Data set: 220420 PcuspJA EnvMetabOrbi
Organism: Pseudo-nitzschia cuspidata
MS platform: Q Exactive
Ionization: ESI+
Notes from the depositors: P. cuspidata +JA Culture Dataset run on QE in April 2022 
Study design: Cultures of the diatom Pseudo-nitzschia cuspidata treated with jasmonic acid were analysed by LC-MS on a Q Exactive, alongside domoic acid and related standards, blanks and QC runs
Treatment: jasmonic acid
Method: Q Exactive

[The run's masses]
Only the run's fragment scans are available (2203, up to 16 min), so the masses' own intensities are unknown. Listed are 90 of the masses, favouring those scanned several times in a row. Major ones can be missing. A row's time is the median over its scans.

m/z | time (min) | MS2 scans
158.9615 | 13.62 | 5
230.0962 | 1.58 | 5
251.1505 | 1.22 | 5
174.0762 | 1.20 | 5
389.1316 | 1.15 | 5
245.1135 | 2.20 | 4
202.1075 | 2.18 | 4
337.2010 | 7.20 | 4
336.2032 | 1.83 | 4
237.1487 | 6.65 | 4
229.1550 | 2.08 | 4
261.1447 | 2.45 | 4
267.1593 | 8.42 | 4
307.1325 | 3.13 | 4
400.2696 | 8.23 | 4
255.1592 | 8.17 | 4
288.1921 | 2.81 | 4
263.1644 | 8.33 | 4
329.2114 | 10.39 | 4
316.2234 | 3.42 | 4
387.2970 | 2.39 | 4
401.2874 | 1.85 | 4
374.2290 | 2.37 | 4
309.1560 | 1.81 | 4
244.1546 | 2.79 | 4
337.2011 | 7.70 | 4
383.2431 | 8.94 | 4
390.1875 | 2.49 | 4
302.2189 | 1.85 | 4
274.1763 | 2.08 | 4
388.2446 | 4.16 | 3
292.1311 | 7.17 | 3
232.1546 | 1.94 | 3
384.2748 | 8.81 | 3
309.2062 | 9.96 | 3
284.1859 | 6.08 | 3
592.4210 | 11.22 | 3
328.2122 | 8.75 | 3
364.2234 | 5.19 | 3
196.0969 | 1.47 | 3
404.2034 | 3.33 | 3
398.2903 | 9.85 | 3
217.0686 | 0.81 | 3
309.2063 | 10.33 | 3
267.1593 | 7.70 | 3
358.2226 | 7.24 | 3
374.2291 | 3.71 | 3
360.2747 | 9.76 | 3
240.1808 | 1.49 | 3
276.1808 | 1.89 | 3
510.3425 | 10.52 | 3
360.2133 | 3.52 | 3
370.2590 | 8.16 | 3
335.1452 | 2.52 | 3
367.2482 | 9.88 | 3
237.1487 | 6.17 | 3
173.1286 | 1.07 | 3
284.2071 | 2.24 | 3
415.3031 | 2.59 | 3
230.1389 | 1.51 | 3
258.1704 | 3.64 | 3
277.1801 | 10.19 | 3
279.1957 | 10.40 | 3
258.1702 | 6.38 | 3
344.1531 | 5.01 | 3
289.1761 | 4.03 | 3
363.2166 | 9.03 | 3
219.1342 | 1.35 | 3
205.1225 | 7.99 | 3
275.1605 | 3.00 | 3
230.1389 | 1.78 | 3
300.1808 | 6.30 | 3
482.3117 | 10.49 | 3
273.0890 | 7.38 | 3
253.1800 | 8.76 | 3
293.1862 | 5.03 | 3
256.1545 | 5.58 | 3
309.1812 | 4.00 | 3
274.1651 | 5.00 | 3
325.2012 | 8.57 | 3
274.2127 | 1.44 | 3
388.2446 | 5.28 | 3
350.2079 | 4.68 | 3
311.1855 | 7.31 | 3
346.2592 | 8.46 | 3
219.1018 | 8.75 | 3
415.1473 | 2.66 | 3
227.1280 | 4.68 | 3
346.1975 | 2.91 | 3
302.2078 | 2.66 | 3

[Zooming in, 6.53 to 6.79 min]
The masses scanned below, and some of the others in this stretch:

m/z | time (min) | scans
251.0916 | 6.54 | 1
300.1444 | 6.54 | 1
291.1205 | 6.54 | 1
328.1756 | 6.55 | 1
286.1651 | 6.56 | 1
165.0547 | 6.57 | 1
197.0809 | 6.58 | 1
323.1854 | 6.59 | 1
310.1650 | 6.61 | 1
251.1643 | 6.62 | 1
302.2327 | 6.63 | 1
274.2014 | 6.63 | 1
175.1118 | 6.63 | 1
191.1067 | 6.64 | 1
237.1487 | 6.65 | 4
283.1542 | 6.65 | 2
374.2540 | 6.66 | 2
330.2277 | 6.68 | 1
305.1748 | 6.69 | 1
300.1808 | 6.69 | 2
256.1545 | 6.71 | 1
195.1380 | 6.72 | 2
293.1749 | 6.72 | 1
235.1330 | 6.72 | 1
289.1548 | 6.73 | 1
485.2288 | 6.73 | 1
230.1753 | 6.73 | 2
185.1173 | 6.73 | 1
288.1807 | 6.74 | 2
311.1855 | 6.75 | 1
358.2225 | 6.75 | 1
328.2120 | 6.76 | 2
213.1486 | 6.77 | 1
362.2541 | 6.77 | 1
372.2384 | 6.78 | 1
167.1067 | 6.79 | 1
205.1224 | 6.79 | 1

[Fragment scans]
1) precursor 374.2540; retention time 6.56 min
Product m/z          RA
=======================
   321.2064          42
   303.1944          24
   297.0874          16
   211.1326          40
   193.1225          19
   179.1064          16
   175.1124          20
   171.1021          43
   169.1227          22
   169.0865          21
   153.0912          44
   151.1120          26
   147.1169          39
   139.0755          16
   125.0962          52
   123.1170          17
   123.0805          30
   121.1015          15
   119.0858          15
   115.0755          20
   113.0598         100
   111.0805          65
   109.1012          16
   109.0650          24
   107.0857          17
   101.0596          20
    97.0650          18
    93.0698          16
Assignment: Likely formula C19H32O6 ([M+NH4]+, ion C19H36NO6+).
Peak formulas, by exact mass: 321.2064 C19H29O4+; 211.1326 C12H19O3+; 193.1225 C12H17O2+; 179.1064 C11H15O2+; 175.1124 C12H15O+; 171.1021 C9H15O3+; 169.1227 C10H17O2+; 169.0865 C9H13O3+; 153.0912 C9H13O2+; 151.1120 C10H15O+; 147.1169 C11H15+; 139.0755 C8H11O2+; 125.0962 C8H13O+; 123.1170 C9H15+; 119.0858 C9H11+; 115.0755 C6H11O2+; 113.0598 C6H9O2+; 111.0805 C7H11O+; 109.1012 C8H13+; 109.0650 C7H9O+; 107.0857 C8H11+; 101.0596 C5H9O2+; 97.0650 C6H9O+; 93.0698 C7H9+

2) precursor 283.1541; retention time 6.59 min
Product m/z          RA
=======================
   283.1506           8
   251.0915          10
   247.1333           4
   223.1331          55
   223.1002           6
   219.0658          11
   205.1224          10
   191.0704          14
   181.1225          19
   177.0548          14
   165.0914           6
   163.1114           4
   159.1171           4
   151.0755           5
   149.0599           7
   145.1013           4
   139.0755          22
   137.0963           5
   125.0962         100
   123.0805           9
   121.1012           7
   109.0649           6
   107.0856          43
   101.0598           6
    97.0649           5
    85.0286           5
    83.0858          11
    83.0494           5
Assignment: Likely formula C15H22O5 ([M+H]+, ion C15H23O5+).
Peak formulas, by exact mass: 247.1333 C15H19O3+; 223.1331 C13H19O3+; 205.1224 C13H17O2+; 181.1225 C11H17O2+; 165.0914 C10H13O2+; 163.1114 C11H15O+; 159.1171 C12H15+; 151.0755 C9H11O2+; 149.0599 C9H9O2+; 145.1013 C11H13+; 139.0755 C8H11O2+; 137.0963 C9H13O+; 125.0962 C8H13O+; 109.0649 C7H9O+; 107.0856 C8H11+; 101.0598 C5H9O2+; 97.0649 C6H9O+; 85.0286 C4H5O2+; 83.0858 C6H11+; 83.0494 C5H7O+

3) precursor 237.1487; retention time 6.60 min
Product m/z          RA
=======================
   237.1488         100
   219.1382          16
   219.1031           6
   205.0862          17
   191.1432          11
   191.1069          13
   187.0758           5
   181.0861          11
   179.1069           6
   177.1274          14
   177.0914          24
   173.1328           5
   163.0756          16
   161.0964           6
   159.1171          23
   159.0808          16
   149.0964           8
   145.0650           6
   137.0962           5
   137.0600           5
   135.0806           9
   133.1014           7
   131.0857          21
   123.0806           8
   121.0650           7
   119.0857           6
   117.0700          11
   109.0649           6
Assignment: The ion is C14H21O3+.
Peak formulas, by exact mass: 237.1488 C14H21O3+ precursor; 219.1382 C14H19O2+; 191.1432 C13H19O+; 191.1069 C12H15O2+; 181.0861 C10H13O3+; 179.1069 C11H15O2+; 177.1274 C12H17O+; 177.0914 C11H13O2+; 173.1328 C13H17+; 163.0756 C10H11O2+; 161.0964 C11H13O+; 159.1171 C12H15+; 159.0808 C11H11O+; 149.0964 C10H13O+; 137.0962 C9H13O+; 137.0600 C8H9O2+; 135.0806 C9H11O+; 131.0857 C10H11+; 121.0650 C8H9O+; 119.0857 C9H11+; 117.0700 C9H9+; 109.0649 C7H9O+

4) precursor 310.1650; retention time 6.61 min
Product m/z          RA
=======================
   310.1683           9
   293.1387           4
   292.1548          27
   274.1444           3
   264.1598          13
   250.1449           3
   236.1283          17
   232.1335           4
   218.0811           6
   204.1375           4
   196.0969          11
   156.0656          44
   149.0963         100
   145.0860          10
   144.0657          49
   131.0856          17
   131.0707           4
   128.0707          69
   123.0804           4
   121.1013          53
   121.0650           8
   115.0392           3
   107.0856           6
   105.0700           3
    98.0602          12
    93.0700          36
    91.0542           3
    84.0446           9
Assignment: The ion is C16H24NO5+.
Peak formulas, by exact mass: 310.1683 C16H24NO5+ precursor; 292.1548 C16H22NO4+; 264.1598 C15H22NO3+; 236.1283 C13H18NO3+; 232.1335 C14H18NO2+; 196.0969 C10H14NO3+; 156.0656 C7H10NO3+; 149.0963 C10H13O+; 145.0860 C7H13O3+; 144.0657 C6H10NO3+; 131.0856 C10H11+; 131.0707 C6H11O3+; 128.0707 C6H10NO2+; 121.0650 C8H9O+; 107.0856 C8H11+; 98.0602 C5H8NO+; 93.0700 C7H9+; 84.0446 C4H6NO+

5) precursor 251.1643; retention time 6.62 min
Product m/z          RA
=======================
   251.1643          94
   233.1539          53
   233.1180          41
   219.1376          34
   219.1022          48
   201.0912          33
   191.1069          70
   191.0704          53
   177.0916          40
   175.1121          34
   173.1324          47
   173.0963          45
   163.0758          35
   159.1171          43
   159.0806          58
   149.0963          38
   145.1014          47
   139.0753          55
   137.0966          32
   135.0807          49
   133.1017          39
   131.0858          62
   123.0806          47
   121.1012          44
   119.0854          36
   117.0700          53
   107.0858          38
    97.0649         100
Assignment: Likely formula C15H22O3 ([M+H]+, ion C15H23O3+).
Peak formulas, by exact mass: 251.1643 C15H23O3+ precursor; 233.1539 C15H21O2+; 219.1376 C14H19O2+; 191.1069 C12H15O2+; 177.0916 C11H13O2+; 175.1121 C12H15O+; 173.1324 C13H17+; 173.0963 C12H13O+; 163.0758 C10H11O2+; 159.1171 C12H15+; 149.0963 C10H13O+; 145.1014 C11H13+; 139.0753 C8H11O2+; 137.0966 C9H13O+; 135.0807 C9H11O+; 131.0858 C10H11+; 119.0854 C9H11+; 117.0700 C9H9+; 107.0858 C8H11+; 97.0649 C6H9O+

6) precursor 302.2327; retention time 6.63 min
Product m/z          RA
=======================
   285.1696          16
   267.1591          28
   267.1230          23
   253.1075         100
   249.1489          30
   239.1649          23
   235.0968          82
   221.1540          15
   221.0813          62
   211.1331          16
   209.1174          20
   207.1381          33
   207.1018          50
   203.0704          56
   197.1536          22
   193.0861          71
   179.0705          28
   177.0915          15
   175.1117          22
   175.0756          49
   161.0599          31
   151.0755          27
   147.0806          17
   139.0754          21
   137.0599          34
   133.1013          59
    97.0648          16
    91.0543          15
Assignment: Tentative composition C16H32NO4+. A better scan would help confirm this. Much of the strong signal is not assigned to this ion.

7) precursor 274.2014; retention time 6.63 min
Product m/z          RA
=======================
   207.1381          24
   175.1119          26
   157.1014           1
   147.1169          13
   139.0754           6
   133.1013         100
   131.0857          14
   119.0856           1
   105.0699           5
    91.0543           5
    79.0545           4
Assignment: Tentative composition C14H28NO4+.
Peak formulas, by exact mass: 207.1381 C13H19O2+; 175.1119 C12H15O+; 147.1169 C11H15+; 139.0754 C8H11O2+; 131.0857 C10H11+; 105.0699 C8H9+; 91.0543 C7H7+

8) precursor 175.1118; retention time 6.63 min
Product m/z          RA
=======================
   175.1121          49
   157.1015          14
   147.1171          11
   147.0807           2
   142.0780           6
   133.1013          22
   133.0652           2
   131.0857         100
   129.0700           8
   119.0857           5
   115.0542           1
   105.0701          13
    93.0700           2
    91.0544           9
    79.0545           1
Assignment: The ion is C12H15O+.
Peak formulas, by exact mass: 175.1121 C12H15O+ precursor; 157.1015 C12H13+; 147.1171 C11H15+; 131.0857 C10H11+; 129.0700 C10H9+; 119.0857 C9H11+; 105.0701 C8H9+; 91.0544 C7H7+

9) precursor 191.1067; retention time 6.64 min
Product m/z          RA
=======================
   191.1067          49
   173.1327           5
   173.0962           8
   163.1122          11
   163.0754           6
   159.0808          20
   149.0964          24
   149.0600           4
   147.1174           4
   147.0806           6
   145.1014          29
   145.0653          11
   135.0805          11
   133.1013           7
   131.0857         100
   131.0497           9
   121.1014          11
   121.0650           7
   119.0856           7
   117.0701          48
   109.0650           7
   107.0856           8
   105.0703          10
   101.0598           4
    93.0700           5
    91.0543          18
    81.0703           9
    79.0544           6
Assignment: The ion is C12H15O2+. A better scan would help confirm this.
Peak formulas, by exact mass: 191.1067 C12H15O2+ precursor; 173.0962 C12H13O+; 163.1122 C11H15O+; 163.0754 C10H11O2+; 159.0808 C11H11O+; 149.0964 C10H13O+; 149.0600 C9H9O2+; 147.1174 C11H15+; 147.0806 C10H11O+; 145.1014 C11H13+; 145.0653 C10H9O+; 135.0805 C9H11O+; 131.0857 C10H11+; 131.0497 C9H7O+; 121.0650 C8H9O+; 119.0856 C9H11+; 117.0701 C9H9+; 109.0650 C7H9O+; 107.0856 C8H11+; 105.0703 C8H9+; 101.0598 C5H9O2+; 93.0700 C7H9+; 91.0543 C7H7+; 81.0703 C6H9+; 79.0544 C6H7+

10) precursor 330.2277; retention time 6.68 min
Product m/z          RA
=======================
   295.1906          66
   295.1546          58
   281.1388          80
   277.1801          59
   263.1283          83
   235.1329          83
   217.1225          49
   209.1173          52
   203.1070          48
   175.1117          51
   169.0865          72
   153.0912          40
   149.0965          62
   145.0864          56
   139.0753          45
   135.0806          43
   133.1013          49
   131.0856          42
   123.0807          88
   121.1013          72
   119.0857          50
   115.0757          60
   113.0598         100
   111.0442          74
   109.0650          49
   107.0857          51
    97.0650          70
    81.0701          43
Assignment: Tentative composition C17H32NO5+.
Peak formulas, by exact mass: 295.1906 C17H27O4+; 277.1801 C17H25O3+; 235.1329 C14H19O3+; 217.1225 C14H17O2+; 175.1117 C12H15O+; 169.0865 C9H13O3+; 153.0912 C9H13O2+; 149.0965 C10H13O+; 145.0864 C7H13O3+; 139.0753 C8H11O2+; 135.0806 C9H11O+; 131.0856 C10H11+; 119.0857 C9H11+; 115.0757 C6H11O2+; 113.0598 C6H9O2+; 111.0442 C6H7O2+; 109.0650 C7H9O+; 107.0857 C8H11+; 97.0650 C6H9O+; 81.0701 C6H9+

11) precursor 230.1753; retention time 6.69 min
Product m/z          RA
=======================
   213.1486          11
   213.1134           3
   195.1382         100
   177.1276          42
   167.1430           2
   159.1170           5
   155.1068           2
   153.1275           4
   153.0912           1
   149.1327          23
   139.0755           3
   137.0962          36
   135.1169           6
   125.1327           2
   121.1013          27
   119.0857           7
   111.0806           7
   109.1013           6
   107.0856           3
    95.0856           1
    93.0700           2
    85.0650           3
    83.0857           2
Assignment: Likely formula C12H20O3 ([M+NH4]+, ion C12H24NO3+). Likely class: Lactones.
Peak formulas, by exact mass: 213.1486 C12H21O3+; 195.1382 C12H19O2+; 177.1276 C12H17O+; 159.1170 C12H15+; 153.1275 C10H17O+; 149.1327 C11H17+; 137.0962 C9H13O+; 135.1169 C10H15+; 119.0857 C9H11+; 111.0806 C7H11O+; 109.1013 C8H13+

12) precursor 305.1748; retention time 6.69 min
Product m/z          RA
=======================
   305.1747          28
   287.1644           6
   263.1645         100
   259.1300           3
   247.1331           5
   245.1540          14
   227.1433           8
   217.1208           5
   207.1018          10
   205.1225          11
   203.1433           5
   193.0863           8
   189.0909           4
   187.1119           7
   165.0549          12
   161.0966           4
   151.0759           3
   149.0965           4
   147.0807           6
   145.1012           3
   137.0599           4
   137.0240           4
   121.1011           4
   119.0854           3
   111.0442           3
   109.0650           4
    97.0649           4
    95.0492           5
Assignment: The ion is C18H25O4+.
Peak formulas, by exact mass: 305.1747 C18H25O4+ precursor; 287.1644 C18H23O3+; 263.1645 C16H23O3+; 247.1331 C15H19O3+; 245.1540 C16H21O2+; 227.1433 C16H19O+; 207.1018 C12H15O3+; 205.1225 C13H17O2+; 203.1433 C14H19O+; 193.0863 C11H13O3+; 189.0909 C12H13O2+; 187.1119 C13H15O+; 165.0549 C9H9O3+; 161.0966 C11H13O+; 149.0965 C10H13O+; 147.0807 C10H11O+; 109.0650 C7H9O+; 97.0649 C6H9O+; 95.0492 C6H7O+

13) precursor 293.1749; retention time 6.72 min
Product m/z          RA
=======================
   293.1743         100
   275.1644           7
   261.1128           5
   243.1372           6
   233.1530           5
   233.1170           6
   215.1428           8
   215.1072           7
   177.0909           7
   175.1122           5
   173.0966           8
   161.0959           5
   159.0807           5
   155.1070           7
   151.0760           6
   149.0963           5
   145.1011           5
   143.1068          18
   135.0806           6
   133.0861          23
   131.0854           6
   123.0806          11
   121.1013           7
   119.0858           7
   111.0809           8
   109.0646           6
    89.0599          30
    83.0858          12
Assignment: The ion is C17H25O4+.
Peak formulas, by exact mass: 293.1743 C17H25O4+ precursor; 275.1644 C17H23O3+; 233.1530 C15H21O2+; 233.1170 C14H17O3+; 215.1428 C15H19O+; 215.1072 C14H15O2+; 177.0909 C11H13O2+; 175.1122 C12H15O+; 173.0966 C12H13O+; 161.0959 C11H13O+; 159.0807 C11H11O+; 155.1070 C9H15O2+; 151.0760 C9H11O2+; 149.0963 C10H13O+; 145.1011 C11H13+; 143.1068 C8H15O2+; 135.0806 C9H11O+; 131.0854 C10H11+; 119.0858 C9H11+; 111.0809 C7H11O+; 109.0646 C7H9O+; 83.0858 C6H11+

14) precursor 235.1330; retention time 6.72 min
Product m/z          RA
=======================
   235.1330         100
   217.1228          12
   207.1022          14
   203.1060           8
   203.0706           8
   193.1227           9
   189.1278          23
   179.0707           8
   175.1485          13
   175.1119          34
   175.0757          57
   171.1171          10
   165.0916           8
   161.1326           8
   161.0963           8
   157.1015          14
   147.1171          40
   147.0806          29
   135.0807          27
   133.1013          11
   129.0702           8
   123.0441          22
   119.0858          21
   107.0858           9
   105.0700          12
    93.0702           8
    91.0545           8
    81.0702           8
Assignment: The ion is C14H19O3+.
Peak formulas, by exact mass: 235.1330 C14H19O3+ precursor; 217.1228 C14H17O2+; 207.1022 C12H15O3+; 203.1060 C13H15O2+; 193.1227 C12H17O2+; 189.1278 C13H17O+; 179.0707 C10H11O3+; 175.1119 C12H15O+; 175.0757 C11H11O2+; 171.1171 C13H15+; 165.0916 C10H13O2+; 161.1326 C12H17+; 161.0963 C11H13O+; 157.1015 C12H13+; 147.1171 C11H15+; 147.0806 C10H11O+; 135.0807 C9H11O+; 129.0702 C10H9+; 123.0441 C7H7O2+; 119.0858 C9H11+; 107.0858 C8H11+; 105.0700 C8H9+; 93.0702 C7H9+; 91.0545 C7H7+; 81.0702 C6H9+

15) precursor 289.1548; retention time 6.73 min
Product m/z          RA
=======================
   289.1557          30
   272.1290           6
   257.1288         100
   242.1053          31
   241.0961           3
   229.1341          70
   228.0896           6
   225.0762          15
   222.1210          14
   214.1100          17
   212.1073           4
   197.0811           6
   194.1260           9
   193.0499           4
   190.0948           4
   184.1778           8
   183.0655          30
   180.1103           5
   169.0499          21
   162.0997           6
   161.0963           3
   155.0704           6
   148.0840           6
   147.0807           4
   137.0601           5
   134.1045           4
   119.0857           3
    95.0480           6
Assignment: Likely formula C16H20N2O3 ([M+H]+, ion C16H21N2O3+).
Peak formulas, by exact mass: 289.1557 C16H21N2O3+ precursor; 272.1290 C16H18NO3+; 257.1288 C15H17N2O2+; 242.1053 C14H14N2O2+•; 229.1341 C14H17N2O+; 214.1100 C13H14N2O+•; 212.1073 C14H14NO+; 155.0704 C8H11O3+; 147.0807 C10H11O+; 137.0601 C8H9O2+

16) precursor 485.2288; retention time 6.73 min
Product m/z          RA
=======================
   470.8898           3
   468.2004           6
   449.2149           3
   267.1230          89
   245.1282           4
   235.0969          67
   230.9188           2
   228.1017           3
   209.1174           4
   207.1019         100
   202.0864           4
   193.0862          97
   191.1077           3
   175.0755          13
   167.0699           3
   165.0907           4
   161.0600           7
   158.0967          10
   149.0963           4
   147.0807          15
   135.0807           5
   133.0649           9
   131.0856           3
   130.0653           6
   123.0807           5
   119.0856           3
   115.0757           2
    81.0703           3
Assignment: The ion is best explained as C26H33N2O7+.
Peak formulas, by exact mass: 267.1230 C14H19O5+; 235.0969 C13H15O4+; 207.1019 C12H15O3+; 193.0862 C11H13O3+; 175.0755 C11H11O2+; 165.0907 C10H13O2+; 161.0600 C10H9O2+; 158.0967 C11H12N+; 147.0807 C10H11O+; 135.0807 C9H11O+; 133.0649 C9H9O+; 130.0653 C9H8N+

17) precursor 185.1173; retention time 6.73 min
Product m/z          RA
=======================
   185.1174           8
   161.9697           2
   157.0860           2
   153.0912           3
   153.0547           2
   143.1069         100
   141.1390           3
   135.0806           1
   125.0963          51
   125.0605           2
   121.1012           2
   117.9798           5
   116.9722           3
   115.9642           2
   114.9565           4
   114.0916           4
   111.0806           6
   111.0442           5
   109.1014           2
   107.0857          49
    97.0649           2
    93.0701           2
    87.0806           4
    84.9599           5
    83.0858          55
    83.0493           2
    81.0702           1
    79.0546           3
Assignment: The ion is C10H17O3+.
Peak formulas, by exact mass: 185.1174 C10H17O3+ precursor; 143.1069 C8H15O2+; 125.0963 C8H13O+; 111.0806 C7H11O+; 111.0442 C6H7O2+; 107.0857 C8H11+; 83.0858 C6H11+

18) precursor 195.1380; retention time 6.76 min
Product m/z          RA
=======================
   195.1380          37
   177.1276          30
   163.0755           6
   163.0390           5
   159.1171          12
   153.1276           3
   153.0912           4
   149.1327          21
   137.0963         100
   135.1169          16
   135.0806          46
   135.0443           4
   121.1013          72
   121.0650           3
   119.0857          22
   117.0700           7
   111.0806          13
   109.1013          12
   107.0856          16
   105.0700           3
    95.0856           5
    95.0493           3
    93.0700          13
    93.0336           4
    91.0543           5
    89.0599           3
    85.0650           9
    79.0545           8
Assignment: Appears at about the same time as scan 11, and together they fit one molecule, C12H20O3, as [M+NH4]+ there and [M+H-H2O]+ here. That would make the ion C12H19O2+.
Peak formulas, by exact mass: 195.1380 C12H19O2+ precursor; 177.1276 C12H17O+; 159.1171 C12H15+; 149.1327 C11H17+; 137.0963 C9H13O+; 135.1169 C10H15+; 135.0806 C9H11O+; 119.0857 C9H11+; 117.0700 C9H9+; 111.0806 C7H11O+; 109.1013 C8H13+; 107.0856 C8H11+; 95.0856 C7H11+; 93.0700 C7H9+; 93.0336 C6H5O+; 91.0543 C7H7+; 85.0650 C5H9O+; 79.0545 C6H7+

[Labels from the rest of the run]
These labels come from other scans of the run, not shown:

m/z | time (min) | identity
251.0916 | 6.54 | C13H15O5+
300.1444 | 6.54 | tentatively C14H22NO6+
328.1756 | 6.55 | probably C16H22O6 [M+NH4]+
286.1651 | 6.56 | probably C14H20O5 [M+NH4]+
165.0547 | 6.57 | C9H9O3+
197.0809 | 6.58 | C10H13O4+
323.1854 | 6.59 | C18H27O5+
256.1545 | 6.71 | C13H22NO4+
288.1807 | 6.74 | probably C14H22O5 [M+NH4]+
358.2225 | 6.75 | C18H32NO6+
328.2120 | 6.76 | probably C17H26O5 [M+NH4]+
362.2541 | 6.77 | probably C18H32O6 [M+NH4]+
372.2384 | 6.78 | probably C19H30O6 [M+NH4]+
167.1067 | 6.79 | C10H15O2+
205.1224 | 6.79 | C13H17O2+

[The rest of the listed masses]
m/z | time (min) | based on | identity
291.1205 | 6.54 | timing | probably [M+Na]+ of the molecule that gives 286.1651 (C14H20O5)
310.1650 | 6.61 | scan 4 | C16H24NO5+
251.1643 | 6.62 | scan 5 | probably C15H22O3 [M+H]+
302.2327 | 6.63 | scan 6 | tentatively C16H32NO4+ (the spectrum may be mixed)
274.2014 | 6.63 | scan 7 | tentatively C14H28NO4+
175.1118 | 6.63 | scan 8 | C12H15O+
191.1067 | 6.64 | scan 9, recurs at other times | probably C12H15O2+ (perhaps background, or a peak's tail)
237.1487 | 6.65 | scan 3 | C14H21O3+
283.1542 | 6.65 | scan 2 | probably C15H22O5 [M+H]+
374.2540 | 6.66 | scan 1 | probably C19H32O6 [M+NH4]+
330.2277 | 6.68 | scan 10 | tentatively C17H32NO5+
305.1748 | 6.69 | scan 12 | C18H25O4+
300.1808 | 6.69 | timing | probably [M+NH4]+ of the molecule that gives 283.1542 (C15H22O5)
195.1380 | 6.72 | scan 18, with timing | probably [M+H-H2O]+ of the molecule that gives 230.1753 (C12H20O3)
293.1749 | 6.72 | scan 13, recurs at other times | C17H25O4+ (perhaps background, or a peak's tail)
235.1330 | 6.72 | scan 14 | C14H19O3+
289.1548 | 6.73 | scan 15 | probably C16H20N2O3 [M+H]+
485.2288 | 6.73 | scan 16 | C26H33N2O7+
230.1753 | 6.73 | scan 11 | probably C12H20O3 [M+NH4]+
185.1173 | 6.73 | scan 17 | C10H17O3+
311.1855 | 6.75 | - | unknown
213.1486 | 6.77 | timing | probably [M+H]+ of the molecule that gives 230.1753 (C12H20O3)

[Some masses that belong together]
- At 6.56 min, 2 masses probably come from one molecule, C14H20O5: 286.1651 [M+NH4]+ and 291.1205 [M+Na]+.
- At 6.65 min, 2 masses probably come from one molecule, C15H22O5: 283.1542 [M+H]+ and 300.1808 [M+NH4]+.
- At 6.73 min, 3 masses probably come from one molecule, C12H20O3: 230.1753 [M+NH4]+, 213.1486 [M+H]+ and 195.1380 [M+H-H2O]+.